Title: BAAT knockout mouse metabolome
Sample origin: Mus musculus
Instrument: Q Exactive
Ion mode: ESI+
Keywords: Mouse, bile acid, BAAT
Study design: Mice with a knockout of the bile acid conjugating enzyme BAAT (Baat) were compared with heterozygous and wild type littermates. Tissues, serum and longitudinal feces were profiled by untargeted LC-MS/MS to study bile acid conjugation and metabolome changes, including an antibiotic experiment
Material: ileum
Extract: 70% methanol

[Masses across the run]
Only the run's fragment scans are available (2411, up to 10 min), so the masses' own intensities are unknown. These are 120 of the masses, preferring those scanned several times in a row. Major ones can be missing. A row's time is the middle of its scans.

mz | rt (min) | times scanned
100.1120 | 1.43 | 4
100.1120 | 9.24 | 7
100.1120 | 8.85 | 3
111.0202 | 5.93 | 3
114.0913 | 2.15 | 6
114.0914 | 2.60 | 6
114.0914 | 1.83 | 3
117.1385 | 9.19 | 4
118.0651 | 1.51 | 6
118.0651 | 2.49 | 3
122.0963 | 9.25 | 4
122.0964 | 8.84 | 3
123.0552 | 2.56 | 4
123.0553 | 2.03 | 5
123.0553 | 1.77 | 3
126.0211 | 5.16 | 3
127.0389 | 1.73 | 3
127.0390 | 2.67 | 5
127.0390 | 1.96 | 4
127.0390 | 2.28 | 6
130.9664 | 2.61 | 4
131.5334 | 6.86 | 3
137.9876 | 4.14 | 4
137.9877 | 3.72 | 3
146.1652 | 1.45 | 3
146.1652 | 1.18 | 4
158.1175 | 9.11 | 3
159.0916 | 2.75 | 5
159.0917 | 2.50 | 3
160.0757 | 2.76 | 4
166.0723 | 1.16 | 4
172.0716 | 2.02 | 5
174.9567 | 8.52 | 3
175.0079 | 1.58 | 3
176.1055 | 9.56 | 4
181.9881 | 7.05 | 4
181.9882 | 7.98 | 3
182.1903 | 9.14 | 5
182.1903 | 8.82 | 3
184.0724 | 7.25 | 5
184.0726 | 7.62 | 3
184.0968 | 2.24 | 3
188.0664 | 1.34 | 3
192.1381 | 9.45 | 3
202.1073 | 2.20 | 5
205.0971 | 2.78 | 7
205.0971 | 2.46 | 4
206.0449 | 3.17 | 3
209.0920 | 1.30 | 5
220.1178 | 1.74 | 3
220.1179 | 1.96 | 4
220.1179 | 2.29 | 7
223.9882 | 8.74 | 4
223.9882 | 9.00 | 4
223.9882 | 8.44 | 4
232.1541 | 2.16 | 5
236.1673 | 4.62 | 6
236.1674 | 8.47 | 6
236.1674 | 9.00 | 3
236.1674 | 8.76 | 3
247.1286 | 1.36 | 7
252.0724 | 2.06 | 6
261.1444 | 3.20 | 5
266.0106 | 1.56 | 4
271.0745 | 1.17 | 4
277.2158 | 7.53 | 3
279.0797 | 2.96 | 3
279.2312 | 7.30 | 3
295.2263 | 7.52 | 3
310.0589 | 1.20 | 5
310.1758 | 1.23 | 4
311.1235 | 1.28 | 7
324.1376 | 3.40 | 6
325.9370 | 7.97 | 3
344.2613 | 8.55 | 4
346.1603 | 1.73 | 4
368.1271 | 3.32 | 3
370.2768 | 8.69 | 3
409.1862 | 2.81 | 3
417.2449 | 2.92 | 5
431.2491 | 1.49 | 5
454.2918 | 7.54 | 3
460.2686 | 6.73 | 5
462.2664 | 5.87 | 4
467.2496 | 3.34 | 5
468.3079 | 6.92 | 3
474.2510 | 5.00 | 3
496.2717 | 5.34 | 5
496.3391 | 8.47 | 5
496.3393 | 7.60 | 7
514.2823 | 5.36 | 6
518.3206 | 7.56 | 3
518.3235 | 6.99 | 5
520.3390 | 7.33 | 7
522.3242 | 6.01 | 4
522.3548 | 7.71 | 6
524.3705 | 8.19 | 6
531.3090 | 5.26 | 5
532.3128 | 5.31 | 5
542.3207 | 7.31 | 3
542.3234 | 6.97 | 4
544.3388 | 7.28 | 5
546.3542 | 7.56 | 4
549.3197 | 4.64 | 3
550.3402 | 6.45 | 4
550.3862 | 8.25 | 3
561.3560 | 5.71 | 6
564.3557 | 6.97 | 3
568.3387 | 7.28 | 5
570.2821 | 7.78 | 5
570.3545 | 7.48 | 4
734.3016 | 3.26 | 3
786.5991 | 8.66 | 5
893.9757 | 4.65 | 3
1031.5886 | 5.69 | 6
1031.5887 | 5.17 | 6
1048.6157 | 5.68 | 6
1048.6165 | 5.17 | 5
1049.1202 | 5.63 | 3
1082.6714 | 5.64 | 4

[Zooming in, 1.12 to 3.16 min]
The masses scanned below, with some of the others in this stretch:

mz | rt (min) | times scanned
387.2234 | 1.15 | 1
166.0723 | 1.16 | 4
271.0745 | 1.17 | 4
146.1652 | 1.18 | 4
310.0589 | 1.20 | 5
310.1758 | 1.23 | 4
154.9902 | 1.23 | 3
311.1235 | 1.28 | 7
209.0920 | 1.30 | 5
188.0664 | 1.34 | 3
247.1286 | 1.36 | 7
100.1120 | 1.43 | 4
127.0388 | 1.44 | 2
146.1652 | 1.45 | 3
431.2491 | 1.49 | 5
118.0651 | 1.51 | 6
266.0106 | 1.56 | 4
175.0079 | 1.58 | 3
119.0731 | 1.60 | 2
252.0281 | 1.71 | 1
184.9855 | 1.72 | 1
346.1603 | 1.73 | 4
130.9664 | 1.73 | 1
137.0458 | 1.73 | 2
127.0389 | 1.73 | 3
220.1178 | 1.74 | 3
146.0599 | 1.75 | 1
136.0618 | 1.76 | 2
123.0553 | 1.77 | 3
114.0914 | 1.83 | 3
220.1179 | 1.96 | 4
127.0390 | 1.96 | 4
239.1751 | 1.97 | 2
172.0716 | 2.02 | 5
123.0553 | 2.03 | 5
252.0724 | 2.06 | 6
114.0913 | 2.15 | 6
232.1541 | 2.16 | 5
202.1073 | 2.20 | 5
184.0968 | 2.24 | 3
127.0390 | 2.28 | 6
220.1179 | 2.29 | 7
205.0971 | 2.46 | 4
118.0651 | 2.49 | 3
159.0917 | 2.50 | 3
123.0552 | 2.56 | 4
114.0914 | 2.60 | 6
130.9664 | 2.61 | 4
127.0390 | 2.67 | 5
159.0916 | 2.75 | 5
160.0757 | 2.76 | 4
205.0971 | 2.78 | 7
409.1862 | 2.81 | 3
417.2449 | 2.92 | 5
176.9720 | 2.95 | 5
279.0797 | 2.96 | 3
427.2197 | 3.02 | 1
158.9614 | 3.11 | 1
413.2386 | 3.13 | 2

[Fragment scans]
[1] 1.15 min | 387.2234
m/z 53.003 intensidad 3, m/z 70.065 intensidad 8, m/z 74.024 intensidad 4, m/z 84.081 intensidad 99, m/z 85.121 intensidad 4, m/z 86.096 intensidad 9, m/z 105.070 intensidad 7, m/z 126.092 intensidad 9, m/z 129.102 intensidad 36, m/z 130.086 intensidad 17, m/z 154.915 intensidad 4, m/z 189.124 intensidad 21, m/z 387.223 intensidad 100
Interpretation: Ion formula probably C17H31N4O6+. (p = 0.73). Likely class: Carboxylic acids and derivatives.
Fragment ions: 70.065 = C4H8N+; 84.081 = C5H10N+; 86.096 = C5H12N+; 105.070 = C8H9+; 126.092 = C7H12NO+; 129.102 = C6H13N2O+; 130.086 = C6H12NO2+; 189.124 = C8H17N2O3+; 387.223 = precursor

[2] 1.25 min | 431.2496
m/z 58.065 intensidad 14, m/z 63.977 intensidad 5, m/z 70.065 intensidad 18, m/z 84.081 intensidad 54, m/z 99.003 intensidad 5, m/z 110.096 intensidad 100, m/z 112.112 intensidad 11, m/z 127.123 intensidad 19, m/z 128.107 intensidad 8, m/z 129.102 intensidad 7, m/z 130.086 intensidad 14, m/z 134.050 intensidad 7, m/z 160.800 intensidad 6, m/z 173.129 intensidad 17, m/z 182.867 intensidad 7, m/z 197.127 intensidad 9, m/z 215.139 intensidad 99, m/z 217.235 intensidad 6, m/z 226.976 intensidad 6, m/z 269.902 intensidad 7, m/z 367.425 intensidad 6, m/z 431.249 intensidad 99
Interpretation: By mass alone: 173.129 C8H17N2O2+, 130.086 C6H12NO2+, 129.102 C6H13N2O+, 128.107 C7H14NO+, 127.123 C7H15N2+, 112.112 C7H14N+, 110.096 C7H12N+, 84.081 C5H10N+, 70.065 C4H8N+, 58.065 C3H8N+. Commonly read as 84.081 (lysine or pipecolate immonium), 70.065 (proline immonium), though other structures fit. Ranked ion formulas (unconfirmed): C19H35N4O7+, score 0.24.

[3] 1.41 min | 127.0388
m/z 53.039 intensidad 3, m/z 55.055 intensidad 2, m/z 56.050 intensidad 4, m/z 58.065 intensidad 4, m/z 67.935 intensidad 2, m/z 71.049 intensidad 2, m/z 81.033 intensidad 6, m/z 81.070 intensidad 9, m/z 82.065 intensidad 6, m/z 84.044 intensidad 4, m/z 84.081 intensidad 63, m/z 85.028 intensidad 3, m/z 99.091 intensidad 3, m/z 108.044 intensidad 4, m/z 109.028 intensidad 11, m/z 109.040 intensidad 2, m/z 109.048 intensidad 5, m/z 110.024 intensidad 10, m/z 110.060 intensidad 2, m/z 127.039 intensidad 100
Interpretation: Mass differences fit H2O to 109.028, CH2O2 to 81.033. By mass alone: 109.028 C6H5O2+, 81.033 C5H5O+.

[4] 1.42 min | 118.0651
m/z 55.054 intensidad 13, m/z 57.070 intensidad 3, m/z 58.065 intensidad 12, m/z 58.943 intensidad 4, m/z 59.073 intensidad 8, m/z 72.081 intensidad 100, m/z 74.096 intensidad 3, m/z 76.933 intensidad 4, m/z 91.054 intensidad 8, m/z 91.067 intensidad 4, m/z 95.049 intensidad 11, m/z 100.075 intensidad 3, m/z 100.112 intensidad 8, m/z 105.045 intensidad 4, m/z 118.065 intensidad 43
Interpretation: Ion formula C8H8N+; adduct and structure open.

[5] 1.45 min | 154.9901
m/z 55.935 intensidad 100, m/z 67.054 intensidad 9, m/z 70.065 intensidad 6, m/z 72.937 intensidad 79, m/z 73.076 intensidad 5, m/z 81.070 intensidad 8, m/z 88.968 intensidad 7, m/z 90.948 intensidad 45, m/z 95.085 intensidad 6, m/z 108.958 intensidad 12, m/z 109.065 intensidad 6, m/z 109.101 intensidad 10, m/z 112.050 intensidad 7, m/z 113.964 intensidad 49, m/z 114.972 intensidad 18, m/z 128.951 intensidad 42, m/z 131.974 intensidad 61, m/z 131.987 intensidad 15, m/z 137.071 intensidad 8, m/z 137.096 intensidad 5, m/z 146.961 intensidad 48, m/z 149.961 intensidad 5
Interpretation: Reads as inorganic or metal-containing ion. (p = 0.80)

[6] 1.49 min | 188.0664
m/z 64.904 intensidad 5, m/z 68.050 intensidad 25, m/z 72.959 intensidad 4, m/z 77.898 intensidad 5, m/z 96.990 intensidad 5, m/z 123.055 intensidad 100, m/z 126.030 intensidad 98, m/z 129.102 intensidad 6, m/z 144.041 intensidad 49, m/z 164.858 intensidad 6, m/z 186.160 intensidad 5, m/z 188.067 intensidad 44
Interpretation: Ion formula C6H10N3O4+; adduct and structure open. (p = 1.00). Likely class: Azoles.
Fragment ions: 68.050 = C4H6N+; 126.030 = C4H4N3O2+ (C2H6O2 lost); 144.041 = C4H6N3O3+ (C2H4O lost); 188.067 = precursor

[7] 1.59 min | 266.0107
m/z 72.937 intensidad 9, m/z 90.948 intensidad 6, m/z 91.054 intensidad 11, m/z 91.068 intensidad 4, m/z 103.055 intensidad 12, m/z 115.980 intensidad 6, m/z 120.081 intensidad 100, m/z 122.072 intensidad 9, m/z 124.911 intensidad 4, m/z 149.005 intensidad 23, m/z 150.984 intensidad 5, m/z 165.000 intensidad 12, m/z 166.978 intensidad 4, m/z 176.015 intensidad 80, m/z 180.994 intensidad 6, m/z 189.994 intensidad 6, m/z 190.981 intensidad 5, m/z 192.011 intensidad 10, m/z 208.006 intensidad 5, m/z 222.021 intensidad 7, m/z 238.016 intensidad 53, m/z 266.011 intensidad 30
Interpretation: Likely iron adduct ion: FeC10H12NO4+. (p = 0.74)

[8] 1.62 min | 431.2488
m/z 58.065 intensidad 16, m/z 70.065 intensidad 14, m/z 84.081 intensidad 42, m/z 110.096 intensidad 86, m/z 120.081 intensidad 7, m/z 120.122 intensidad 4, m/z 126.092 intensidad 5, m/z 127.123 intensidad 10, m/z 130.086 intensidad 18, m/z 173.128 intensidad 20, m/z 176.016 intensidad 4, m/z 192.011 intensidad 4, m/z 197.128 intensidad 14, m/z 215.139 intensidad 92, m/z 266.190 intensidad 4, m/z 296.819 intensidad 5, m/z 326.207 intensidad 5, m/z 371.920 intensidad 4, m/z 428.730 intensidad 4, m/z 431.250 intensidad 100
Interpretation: By mass alone: 173.128 C8H17N2O2+, 130.086 C6H12NO2+, 127.123 C7H15N2+, 126.092 C7H12NO+, 120.081 C8H10N+, 110.096 C7H12N+, 84.081 C5H10N+, 70.065 C4H8N+, 58.065 C3H8N+. Commonly read as 84.081 (lysine or pipecolate immonium), though other structures fit.

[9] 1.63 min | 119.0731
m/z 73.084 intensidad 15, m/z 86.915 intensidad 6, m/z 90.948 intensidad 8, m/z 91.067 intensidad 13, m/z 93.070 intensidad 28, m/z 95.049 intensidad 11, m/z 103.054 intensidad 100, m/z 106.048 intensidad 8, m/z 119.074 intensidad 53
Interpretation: By mass alone: 103.054 C8H7+.

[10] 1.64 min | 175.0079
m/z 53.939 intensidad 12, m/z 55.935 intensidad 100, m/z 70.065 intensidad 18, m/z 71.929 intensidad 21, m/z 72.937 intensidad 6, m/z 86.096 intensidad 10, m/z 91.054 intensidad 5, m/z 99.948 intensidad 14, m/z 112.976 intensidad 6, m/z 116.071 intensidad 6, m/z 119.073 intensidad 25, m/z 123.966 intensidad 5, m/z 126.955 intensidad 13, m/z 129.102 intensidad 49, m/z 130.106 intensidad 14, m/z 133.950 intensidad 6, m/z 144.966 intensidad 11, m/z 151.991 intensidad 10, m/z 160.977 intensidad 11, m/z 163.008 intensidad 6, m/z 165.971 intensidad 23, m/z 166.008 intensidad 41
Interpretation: Likely iron adduct ion: FeC8H9N+. (p = 0.96)

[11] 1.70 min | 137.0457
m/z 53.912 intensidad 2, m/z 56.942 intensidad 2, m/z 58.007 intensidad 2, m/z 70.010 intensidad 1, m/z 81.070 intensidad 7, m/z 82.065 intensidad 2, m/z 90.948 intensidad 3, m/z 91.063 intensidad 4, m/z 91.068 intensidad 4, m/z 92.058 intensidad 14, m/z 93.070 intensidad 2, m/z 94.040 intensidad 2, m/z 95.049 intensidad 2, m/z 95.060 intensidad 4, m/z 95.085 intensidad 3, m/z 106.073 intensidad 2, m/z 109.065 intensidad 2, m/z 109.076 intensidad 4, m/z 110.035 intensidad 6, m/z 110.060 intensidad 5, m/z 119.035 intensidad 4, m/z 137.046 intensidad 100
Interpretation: Ion formula C5H5N4O+; adduct and structure open.

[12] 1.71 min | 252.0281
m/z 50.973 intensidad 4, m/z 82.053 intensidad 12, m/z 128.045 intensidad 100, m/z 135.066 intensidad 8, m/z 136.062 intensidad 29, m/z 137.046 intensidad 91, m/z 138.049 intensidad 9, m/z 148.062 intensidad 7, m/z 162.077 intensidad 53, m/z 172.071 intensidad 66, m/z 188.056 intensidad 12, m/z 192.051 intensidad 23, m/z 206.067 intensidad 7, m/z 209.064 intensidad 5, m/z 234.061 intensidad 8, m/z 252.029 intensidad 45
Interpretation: Ion formula C6H10N3O6S+; adduct and structure open. This scan alone may not settle the call.

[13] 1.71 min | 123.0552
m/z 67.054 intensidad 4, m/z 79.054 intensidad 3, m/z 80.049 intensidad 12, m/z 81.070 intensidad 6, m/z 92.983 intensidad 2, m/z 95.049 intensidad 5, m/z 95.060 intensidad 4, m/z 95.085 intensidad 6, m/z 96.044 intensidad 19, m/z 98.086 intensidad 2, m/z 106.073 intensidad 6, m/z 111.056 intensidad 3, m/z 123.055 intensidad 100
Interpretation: Likely Nicotinamide, NC(=O)c1cccnc1 (C6H6N2O, [M+H]+). (p = 0.89). Likely class: Pyridines and derivatives.
Chance of each structure for C6H6N2O [M+H]+: Nicotinamide, NC(=O)c1cccnc1 (89%); not listed (11%)
Fragment ions: 67.054 = C5H7+ (CN2O lost); 80.049 = C5H6N+ (HNCO lost); 95.060 = C5H7N2+ (CO lost); 96.044 = C5H6NO+ (HCN lost); 123.055 = precursor

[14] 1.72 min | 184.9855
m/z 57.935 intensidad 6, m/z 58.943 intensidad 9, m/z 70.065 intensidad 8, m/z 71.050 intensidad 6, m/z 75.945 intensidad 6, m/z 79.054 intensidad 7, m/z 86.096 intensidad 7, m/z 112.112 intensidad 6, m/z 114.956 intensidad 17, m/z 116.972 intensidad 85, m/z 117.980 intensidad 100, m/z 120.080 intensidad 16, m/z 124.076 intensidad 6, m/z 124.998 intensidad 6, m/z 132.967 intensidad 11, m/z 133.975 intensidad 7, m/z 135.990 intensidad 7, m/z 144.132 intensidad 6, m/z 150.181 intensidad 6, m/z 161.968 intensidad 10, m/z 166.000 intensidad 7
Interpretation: Reads as inorganic or metal-containing ion. (p = 0.80)

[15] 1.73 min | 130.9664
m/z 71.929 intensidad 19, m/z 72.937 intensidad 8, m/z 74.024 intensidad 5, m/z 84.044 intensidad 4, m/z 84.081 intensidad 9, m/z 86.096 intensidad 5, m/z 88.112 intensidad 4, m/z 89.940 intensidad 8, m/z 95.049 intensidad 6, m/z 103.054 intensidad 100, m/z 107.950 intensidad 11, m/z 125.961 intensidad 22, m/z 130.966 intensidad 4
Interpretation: Likely iron adduct ion: FeC2H5NO2+. (p = 0.97)

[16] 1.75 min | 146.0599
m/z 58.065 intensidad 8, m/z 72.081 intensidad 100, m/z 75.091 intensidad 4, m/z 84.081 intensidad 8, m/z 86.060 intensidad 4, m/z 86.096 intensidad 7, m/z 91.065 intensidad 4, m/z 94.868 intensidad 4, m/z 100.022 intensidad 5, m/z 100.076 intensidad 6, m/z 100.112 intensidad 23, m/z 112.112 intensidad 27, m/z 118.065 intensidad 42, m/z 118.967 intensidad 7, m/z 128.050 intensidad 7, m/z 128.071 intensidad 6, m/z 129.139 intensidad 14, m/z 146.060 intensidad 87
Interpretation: Ion formula probably C9H8NO+. Some main peaks are unassigned, so the spectrum may be mixed.

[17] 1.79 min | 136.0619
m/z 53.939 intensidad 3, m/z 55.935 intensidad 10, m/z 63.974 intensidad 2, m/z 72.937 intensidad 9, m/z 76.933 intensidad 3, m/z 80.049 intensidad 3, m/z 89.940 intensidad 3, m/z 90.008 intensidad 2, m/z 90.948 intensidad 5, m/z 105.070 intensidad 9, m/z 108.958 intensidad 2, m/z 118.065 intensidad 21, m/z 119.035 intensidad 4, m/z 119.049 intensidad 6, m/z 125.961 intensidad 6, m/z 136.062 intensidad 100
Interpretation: Ion formula probably C5H6N5+.

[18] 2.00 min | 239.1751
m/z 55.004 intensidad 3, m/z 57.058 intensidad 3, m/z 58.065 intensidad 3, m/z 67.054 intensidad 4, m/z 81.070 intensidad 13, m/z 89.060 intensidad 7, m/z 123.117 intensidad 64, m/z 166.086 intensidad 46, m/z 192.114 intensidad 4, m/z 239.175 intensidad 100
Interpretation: Tentatively 1-(2,2,6,6-tetramethylpiperidin-4-yl)pyrrolidine-2,5-dione, CC1(C)CC(N2C(=O)CCC2=O)CC(C)(C)N1 (C13H22N2O2, [M+H]+). (p = 0.52).
Chance of each structure for C13H22N2O2 [M+H]+: 1-(2,2,6,6-tetramethylpiperidin-4-yl)pyrrolidine-2,5-dione, CC1(C)CC(N2C(=O)CCC2=O)CC(C)(C)N1 (52%); not listed (48%)
Fragment ions: 58.065 = C3H8N+; 67.054 = C5H7+; 81.070 = C6H9+; 123.117 = C9H15+; 166.086 = C9H12NO2+ (C4H11N lost); 239.175 = precursor

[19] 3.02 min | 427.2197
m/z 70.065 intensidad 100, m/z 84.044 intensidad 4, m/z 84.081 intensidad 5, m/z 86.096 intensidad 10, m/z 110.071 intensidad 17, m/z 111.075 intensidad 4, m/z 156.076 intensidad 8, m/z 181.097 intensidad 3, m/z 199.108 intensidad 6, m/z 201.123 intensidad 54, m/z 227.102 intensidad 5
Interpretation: By mass alone: 156.076 C6H10N3O2+, 110.071 C5H8N3+, 86.096 C5H12N+, 84.081 C5H10N+, 70.065 C4H8N+. Commonly read as 110.071 (histidine immonium), 70.065 (proline immonium), though other structures fit.

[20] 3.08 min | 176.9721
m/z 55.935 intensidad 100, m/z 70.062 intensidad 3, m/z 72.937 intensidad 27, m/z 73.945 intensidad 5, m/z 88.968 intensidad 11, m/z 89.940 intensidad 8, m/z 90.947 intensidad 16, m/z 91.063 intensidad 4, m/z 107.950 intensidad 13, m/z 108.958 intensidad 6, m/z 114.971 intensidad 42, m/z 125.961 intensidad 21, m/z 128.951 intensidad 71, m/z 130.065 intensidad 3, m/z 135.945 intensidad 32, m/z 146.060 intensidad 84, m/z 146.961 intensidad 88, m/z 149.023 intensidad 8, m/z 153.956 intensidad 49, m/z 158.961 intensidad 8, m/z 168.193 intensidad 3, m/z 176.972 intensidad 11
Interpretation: Reads as inorganic or metal-containing ion. (p = 0.80)

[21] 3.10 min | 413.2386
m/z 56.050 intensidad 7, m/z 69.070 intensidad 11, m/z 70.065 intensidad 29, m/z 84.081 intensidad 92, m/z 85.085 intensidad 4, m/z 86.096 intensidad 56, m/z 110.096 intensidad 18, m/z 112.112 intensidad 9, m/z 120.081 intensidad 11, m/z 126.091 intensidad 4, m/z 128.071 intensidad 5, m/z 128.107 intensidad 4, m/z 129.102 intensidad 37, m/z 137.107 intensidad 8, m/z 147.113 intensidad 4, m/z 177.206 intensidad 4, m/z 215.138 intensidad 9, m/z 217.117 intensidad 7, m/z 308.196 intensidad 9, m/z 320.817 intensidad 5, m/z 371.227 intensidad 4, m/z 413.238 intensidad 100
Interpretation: Ion formula probably C19H33N4O6+. (p = 0.50).
Fragment ions: 56.050 = C3H6N+; 69.070 = C5H9+; 70.065 = C4H8N+; 84.081 = C5H10N+; 86.096 = C5H12N+; 110.096 = C7H12N+; 112.112 = C7H14N+; 120.081 = C8H10N+; 126.091 = C7H12NO+; 128.071 = C6H10NO2+; 128.107 = C7H14NO+; 129.102 = C6H13N2O+; 137.107 = C8H13N2+; 147.113 = C6H15N2O2+; 215.138 = C10H19N2O3+; 217.117 = C9H17N2O4+; 308.196 = C16H26N3O3+; 371.227 = C17H31N4O5+ (C2H2O lost); 413.238 = precursor

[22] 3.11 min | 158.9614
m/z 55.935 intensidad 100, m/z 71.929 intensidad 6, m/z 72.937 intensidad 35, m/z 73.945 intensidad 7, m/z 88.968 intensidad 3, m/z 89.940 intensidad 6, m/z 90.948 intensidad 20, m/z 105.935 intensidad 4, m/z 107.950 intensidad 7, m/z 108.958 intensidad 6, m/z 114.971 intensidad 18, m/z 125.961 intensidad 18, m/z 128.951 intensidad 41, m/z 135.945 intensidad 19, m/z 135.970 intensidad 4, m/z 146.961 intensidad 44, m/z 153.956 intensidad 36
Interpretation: Reads as salt cluster ion. (p = 0.80)

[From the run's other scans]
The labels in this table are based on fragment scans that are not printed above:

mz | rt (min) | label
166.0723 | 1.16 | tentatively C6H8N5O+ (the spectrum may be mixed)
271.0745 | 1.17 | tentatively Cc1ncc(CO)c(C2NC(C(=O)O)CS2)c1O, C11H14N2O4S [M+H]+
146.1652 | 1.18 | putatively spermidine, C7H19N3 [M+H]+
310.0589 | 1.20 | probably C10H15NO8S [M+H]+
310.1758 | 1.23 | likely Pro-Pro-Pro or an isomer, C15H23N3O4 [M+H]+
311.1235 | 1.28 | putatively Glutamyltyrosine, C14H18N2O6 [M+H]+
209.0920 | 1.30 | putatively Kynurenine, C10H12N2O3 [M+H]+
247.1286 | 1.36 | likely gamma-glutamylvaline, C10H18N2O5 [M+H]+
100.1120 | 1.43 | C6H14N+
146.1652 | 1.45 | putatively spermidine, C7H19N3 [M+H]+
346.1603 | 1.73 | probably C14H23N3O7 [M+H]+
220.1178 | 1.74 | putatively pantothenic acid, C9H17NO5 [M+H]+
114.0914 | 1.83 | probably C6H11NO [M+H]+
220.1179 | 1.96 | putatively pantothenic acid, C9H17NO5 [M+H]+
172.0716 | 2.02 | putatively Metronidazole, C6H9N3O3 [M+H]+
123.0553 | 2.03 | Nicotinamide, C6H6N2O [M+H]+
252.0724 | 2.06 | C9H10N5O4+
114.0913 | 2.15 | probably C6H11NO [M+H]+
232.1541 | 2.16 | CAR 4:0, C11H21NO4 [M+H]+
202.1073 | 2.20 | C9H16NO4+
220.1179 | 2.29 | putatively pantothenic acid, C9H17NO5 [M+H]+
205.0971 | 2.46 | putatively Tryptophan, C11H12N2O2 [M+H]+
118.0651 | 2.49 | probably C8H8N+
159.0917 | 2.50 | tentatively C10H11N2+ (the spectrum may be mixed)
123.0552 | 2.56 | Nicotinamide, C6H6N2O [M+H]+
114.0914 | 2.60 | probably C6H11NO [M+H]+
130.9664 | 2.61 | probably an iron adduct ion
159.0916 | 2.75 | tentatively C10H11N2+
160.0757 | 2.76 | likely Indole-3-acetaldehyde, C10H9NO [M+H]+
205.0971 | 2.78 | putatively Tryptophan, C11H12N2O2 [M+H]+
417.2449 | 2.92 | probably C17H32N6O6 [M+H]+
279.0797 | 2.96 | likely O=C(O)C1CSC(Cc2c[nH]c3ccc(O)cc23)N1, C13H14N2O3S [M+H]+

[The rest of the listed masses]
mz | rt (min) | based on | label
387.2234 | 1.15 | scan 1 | tentatively C17H31N4O6+
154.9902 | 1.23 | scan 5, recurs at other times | probably an inorganic or metal-containing ion (perhaps background, or a peak's tail)
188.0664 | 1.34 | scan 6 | C6H10N3O4+
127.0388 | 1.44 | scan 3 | no label
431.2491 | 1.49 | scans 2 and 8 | no label
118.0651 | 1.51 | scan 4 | probably C8H8N+
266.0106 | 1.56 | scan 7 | probably an iron adduct ion
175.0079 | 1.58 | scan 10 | probably an iron adduct ion
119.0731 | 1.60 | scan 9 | no label
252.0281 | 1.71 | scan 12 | probably C6H10N3O6S+
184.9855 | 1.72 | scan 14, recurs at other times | probably an inorganic or metal-containing ion (perhaps background, or a peak's tail)
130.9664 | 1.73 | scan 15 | probably an iron adduct ion
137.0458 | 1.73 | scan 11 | probably C5H5N4O+
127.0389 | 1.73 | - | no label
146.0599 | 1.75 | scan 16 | tentatively C9H8NO+ (the spectrum may be mixed)
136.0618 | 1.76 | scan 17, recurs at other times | tentatively C5H6N5+ (perhaps background, or a peak's tail)
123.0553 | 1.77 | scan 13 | likely Nicotinamide, C6H6N2O [M+H]+
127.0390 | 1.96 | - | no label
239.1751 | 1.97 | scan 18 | tentatively 1-(2,2,6,6-tetramethylpiperidin-4-yl)pyrrolidine-2,5-dione, C13H22N2O2 [M+H]+, usually a lab contaminant
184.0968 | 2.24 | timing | probably [M+H-2H2O]+ of the molecule that gives 220.1179 (putatively pantothenic acid)
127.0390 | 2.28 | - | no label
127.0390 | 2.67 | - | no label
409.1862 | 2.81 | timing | probably [2M+H]+ of the molecule that gives 205.0971 (putatively Tryptophan)
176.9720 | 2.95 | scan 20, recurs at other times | probably an inorganic or metal-containing ion (perhaps background, or a peak's tail)
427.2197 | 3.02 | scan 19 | no label
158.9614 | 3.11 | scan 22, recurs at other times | probably a salt cluster ion (perhaps background, or a peak's tail)
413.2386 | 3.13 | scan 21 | tentatively C19H33N4O6+

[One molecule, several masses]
- At 2.29 min, 2 masses probably come from one molecule, putatively pantothenic acid (C9H17NO5): 220.1179 [M+H]+ and 184.0968 [M+H-2H2O]+.
- At 2.78 min, 2 masses probably come from one molecule, putatively Tryptophan (C11H12N2O2): 205.0971 [M+H]+ and 409.1862 [2M+H]+.